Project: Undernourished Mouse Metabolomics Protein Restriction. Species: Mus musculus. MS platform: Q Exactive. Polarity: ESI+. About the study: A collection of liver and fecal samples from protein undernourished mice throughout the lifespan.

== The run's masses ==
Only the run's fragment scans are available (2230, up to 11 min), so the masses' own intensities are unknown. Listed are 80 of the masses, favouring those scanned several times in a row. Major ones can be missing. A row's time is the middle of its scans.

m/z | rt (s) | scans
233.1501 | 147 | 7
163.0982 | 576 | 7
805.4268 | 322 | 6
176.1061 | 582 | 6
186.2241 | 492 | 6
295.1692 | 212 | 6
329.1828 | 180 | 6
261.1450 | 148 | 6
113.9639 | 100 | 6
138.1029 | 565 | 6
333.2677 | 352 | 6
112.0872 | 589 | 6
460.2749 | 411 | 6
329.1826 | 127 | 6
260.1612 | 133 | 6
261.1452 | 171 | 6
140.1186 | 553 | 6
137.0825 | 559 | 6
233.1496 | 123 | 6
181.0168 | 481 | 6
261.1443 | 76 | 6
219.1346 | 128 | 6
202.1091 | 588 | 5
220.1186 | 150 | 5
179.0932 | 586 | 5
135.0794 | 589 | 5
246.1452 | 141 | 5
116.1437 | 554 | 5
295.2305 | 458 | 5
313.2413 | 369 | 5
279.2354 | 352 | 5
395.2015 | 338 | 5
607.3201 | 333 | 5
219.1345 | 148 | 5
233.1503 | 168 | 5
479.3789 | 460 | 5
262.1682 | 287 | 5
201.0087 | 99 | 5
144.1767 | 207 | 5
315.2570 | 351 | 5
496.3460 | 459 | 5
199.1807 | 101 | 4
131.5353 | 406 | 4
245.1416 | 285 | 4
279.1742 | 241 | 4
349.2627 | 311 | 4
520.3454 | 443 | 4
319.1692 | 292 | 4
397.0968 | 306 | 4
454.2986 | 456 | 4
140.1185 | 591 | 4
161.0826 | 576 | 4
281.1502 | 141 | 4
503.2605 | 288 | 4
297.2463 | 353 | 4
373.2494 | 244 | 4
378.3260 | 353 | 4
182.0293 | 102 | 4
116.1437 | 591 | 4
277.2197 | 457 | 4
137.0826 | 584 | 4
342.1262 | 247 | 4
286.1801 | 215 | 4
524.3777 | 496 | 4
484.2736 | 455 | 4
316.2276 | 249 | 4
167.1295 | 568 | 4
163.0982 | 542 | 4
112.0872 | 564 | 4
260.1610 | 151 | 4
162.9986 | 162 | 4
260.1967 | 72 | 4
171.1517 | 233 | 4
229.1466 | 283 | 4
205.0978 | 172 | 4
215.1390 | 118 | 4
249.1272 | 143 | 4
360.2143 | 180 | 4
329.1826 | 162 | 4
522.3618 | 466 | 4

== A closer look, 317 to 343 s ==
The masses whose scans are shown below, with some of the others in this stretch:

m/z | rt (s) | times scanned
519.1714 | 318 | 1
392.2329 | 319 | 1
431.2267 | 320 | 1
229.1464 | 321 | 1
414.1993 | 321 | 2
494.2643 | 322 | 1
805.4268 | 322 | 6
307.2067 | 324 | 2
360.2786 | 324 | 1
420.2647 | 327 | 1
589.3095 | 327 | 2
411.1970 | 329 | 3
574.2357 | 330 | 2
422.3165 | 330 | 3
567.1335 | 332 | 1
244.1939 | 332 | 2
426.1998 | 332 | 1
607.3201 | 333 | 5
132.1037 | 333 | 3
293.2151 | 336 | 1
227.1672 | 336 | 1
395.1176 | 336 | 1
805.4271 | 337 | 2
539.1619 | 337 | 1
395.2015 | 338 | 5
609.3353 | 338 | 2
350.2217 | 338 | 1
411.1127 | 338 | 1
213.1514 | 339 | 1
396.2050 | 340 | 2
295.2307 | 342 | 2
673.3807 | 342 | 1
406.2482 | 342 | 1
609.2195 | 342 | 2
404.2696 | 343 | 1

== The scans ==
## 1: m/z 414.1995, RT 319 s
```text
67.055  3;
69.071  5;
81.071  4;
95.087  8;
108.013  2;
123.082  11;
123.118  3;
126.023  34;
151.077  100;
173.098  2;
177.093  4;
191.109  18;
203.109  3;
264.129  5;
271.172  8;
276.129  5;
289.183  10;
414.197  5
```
Ion formula probably C20H32NO6S+. A better scan would help confirm this. Much of the strong signal is not assigned to this ion.

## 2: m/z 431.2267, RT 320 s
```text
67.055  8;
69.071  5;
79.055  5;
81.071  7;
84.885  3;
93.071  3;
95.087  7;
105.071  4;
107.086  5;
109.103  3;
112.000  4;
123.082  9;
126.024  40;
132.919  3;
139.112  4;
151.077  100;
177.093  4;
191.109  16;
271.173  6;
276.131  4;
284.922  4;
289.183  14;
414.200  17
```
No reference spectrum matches. Formula: undetermined. Losses from the precursor: NH3 to 414.200. Fragments with one fitting formula: 95.087 C7H11+, 81.071 C6H9+, 69.071 C5H9+, 67.055 C5H7+.

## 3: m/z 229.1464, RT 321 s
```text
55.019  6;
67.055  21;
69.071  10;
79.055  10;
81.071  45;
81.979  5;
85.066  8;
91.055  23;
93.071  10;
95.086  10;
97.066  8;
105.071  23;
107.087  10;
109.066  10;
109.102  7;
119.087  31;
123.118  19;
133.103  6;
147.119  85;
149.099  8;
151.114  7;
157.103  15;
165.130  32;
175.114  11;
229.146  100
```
Ion formula probably C12H21O4+. A better scan would help confirm this.
Assigned peaks:
  55.019 C3H3O+
  67.055 C5H7+
  69.071 C5H9+
  79.055 C6H7+
  81.071 C6H9+
  85.066 C5H9O+
  91.055 C7H7+
  93.071 C7H9+
  95.086 C7H11+
  97.066 C6H9O+
  105.071 C8H9+
  107.087 C8H11+
  109.066 C7H9O+
  109.102 C8H13+
  119.087 C9H11+
  123.118 C9H15+
  133.103 C10H13+
  229.146 C12H21O4+ precursor

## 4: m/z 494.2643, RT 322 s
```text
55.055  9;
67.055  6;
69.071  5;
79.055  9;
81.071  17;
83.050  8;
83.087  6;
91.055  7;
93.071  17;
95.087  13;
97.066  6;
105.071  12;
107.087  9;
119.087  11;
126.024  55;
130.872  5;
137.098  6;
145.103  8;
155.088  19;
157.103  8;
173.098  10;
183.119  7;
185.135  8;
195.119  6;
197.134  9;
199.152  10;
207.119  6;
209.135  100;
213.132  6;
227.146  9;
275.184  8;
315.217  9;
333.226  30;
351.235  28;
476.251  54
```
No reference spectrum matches. Formula candidates: C29H34F2N3O2+ 0.12. Losses from the precursor: H2O to 476.251. Fragments with one fitting formula: 137.098 C9H13O+, 107.087 C8H11+, 97.066 C6H9O+, 95.087 C7H11+, 93.071 C7H9+, 83.087 C6H11+, 81.071 C6H9+, 79.055 C6H7+, 67.055 C5H7+, 55.055 C4H7+.

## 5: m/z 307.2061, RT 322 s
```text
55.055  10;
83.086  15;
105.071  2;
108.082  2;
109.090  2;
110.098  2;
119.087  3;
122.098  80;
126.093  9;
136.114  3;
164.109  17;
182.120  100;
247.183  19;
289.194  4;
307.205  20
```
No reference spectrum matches. Formula: undetermined. Losses from the precursor: C2H4O2 to 247.183. Fragments with one fitting formula: 126.093 C7H12NO+, 122.098 C8H12N+, 83.086 C6H11+, 55.055 C4H7+.

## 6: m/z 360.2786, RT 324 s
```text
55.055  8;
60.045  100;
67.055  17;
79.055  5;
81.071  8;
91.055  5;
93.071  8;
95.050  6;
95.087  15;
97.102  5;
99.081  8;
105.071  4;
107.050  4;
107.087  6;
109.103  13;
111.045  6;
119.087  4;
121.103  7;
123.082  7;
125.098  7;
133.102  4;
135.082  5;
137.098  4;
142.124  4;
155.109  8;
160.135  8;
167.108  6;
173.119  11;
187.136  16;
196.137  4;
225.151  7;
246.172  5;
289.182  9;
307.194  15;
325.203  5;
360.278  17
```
Ion C19H38NO5+, likely [M+H]+ of C19H37NO5; structure open.
Assigned peaks:
  55.055 C4H7+
  60.045 C2H6NO+
  67.055 C5H7+
  79.055 C6H7+
  81.071 C6H9+
  91.055 C7H7+
  93.071 C7H9+
  95.050 C6H7O+
  95.087 C7H11+
  97.102 C7H13+
  99.081 C6H11O+
  105.071 C8H9+
  107.050 C7H7O+
  107.087 C8H11+
  109.103 C8H13+
  111.045 C6H7O2+
  119.087 C9H11+
  123.082 C8H11O+
  125.098 C8H13O+
  133.102 C10H13+
  142.124 C8H16NO+
  167.108 C10H15O2+
  246.172 C12H24NO4+
  360.278 C19H38NO5+ precursor

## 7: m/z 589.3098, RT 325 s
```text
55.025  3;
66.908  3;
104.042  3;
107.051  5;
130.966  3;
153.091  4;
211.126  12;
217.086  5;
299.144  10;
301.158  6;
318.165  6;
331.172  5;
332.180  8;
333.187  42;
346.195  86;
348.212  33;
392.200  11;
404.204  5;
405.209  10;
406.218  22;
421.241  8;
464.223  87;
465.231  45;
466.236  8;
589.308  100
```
Ion C33H41N4O6+, likely [M+H]+ of C33H40N4O6; structure open. Class: Tetrapyrroles and derivatives.
Assigned peaks:
  107.051 C7H7O+
  153.091 C9H13O2+
  217.086 C13H13O3+
  299.144 C22H19O+
  318.165 C13H24N3O6+
  331.172 C23H23O2+
  332.180 C14H26N3O6+
  333.187 C23H25O2+
  346.195 C15H28N3O6+
  348.212 C15H30N3O6+
  404.204 C22H30NO6+
  406.218 C29H28NO+
  464.223 C31H30NO3+
  589.308 C33H41N4O6+ precursor
Chance of each structure for C33H40N4O6 [M+H]+:
  CC=C1C(=CC2=NC(=Cc3[nH]c(CC4NC(=O)C(CC)=C4C)c(C)c3CCC(=O)O)C(CCC(=O)O)=C2C)NC(=O)C1C (in silico) 0.10
  other 0.90

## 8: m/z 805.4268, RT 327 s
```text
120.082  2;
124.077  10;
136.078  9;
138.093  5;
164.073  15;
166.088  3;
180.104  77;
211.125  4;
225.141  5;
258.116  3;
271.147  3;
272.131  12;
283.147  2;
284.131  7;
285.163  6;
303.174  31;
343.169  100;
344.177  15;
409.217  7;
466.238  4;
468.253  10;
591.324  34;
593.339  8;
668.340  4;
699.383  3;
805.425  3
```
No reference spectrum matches. Formula: undetermined. Fragments with one fitting formula: 138.093 C8H12NO+, 124.077 C7H10NO+.

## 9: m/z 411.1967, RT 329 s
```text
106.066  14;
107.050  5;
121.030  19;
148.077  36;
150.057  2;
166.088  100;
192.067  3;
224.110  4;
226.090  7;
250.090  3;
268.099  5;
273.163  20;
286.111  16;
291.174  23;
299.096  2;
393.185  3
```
Composition C23H27N2O5+; not identified further. A better scan would help confirm this. Much of the strong signal is not assigned to this ion.

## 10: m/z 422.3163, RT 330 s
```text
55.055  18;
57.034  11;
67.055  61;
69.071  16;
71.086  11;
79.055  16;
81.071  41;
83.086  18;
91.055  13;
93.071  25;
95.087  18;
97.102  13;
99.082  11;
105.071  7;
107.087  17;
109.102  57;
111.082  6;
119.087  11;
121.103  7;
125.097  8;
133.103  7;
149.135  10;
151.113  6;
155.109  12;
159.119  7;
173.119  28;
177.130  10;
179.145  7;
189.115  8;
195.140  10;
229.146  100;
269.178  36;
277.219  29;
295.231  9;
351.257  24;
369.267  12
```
Composition C21H44NO7+; not identified further.
Assigned peaks:
  55.055 C4H7+
  57.034 C3H5O+
  67.055 C5H7+
  69.071 C5H9+
  71.086 C5H11+
  79.055 C6H7+
  81.071 C6H9+
  83.086 C6H11+
  91.055 C7H7+
  93.071 C7H9+
  95.087 C7H11+
  97.102 C7H13+
  99.082 C6H11O+
  105.071 C8H9+
  107.087 C8H11+
  109.102 C8H13+
  111.082 C7H11O+
  119.087 C9H11+
  121.103 C9H13+
  125.097 C8H13O+
  151.113 C10H15O+
  179.145 C12H19O+
  277.219 C18H29O2+
  369.267 C21H37O5+ (loss of 2 H2O + NH3)

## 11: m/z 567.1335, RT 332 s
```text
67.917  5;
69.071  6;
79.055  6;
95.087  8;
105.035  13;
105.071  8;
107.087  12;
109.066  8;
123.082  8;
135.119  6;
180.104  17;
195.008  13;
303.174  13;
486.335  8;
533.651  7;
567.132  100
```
Ion formula probably C30H24NaO10+. A better scan would help confirm this.
Assigned peaks:
  69.071 C5H9+
  79.055 C6H7+
  95.087 C7H11+
  105.035 C7H5O+
  105.071 C8H9+
  107.087 C8H11+
  109.066 C7H9O+
  123.082 C8H11O+
  567.132 C30H24NaO10+ precursor

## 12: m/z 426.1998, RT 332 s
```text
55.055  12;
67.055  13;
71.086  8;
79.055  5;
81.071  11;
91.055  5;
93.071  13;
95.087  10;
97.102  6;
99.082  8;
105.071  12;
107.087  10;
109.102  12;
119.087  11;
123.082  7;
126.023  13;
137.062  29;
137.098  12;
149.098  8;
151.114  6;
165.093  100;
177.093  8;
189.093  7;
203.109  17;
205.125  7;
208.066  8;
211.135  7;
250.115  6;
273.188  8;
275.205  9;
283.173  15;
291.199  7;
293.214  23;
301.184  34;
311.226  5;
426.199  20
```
Ion formula probably C21H32NO6S+. A better scan would help confirm this.
Assigned peaks:
  55.055 C4H7+
  67.055 C5H7+
  71.086 C5H11+
  79.055 C6H7+
  81.071 C6H9+
  91.055 C7H7+
  93.071 C7H9+
  95.087 C7H11+
  97.102 C7H13+
  99.082 C6H11O+
  105.071 C8H9+
  107.087 C8H11+
  109.102 C8H13+
  119.087 C9H11+
  123.082 C8H11O+
  126.023 C2H8NO3S+
  137.062 C5H13O2S+
  149.098 C7H17OS+
  165.093 C7H17O2S+
  177.093 C11H13O2+
  189.093 C9H17O2S+
  205.125 C10H21O2S+
  273.188 C15H29O2S+
  283.173 C16H27O2S+
  293.214 C18H29O3+
  301.184 C16H29O3S+
  426.199 C21H32NO6S+ precursor

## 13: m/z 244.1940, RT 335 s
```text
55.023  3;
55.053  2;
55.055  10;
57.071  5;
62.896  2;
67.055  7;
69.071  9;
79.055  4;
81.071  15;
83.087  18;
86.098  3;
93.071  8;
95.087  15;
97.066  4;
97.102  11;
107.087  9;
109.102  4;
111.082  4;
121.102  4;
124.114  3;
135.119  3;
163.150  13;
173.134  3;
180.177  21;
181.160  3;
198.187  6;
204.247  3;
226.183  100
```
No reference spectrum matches. Formula: undetermined. Losses from the precursor: H2O to 226.183, CH2O2 + H2O to 180.177. Fragments with one fitting formula: 97.102 C7H13+, 95.087 C7H11+, 83.087 C6H11+, 81.071 C6H9+, 69.071 C5H9+, 67.055 C5H7+, 57.071 C4H9+, 55.055 C4H7+.

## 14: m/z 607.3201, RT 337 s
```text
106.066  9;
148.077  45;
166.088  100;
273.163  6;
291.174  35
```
Ion formula probably C33H43N4O7+. A better scan would help confirm this. Much of the strong signal is not assigned to this ion.

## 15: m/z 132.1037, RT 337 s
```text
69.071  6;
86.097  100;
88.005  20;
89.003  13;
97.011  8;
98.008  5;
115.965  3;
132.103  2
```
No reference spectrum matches. Formula: undetermined. Losses from the precursor: CH2O2 to 86.097. Fragments with one fitting formula: 86.097 C5H12N+, 69.071 C5H9+.

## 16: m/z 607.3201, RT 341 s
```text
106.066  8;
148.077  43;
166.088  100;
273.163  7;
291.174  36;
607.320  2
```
Ion formula probably C33H43N4O7+. A better scan would help confirm this. Much of the strong signal is not assigned to this ion.

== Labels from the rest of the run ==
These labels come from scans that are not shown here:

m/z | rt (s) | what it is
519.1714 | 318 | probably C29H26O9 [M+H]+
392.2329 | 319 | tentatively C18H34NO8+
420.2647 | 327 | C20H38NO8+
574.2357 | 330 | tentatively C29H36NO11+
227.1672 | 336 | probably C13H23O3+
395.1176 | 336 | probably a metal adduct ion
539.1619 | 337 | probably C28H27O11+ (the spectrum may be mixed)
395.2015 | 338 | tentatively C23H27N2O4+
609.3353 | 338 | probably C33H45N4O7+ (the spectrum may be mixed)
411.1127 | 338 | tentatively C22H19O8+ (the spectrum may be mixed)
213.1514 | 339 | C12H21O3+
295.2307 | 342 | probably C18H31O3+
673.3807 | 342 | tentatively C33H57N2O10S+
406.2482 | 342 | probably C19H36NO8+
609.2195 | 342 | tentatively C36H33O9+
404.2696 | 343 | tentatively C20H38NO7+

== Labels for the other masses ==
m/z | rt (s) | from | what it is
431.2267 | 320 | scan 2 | unknown
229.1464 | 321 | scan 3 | tentatively C12H21O4+
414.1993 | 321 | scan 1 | tentatively C20H32NO6S+ (the spectrum may be mixed)
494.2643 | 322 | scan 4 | unknown
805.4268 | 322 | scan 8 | unknown
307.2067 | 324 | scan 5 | unknown
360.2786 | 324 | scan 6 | probably C19H37NO5 [M+H]+
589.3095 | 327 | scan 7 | probably C33H40N4O6 [M+H]+
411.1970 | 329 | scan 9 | probably C23H27N2O5+ (the spectrum may be mixed)
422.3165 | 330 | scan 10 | C21H44NO7+
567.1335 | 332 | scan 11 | tentatively C30H24NaO10+
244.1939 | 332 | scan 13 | unknown
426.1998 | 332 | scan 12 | tentatively C21H32NO6S+
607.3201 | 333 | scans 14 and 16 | tentatively C33H43N4O7+ (the spectrum may be mixed)
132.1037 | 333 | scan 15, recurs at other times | unknown (perhaps background, or a peak's tail)
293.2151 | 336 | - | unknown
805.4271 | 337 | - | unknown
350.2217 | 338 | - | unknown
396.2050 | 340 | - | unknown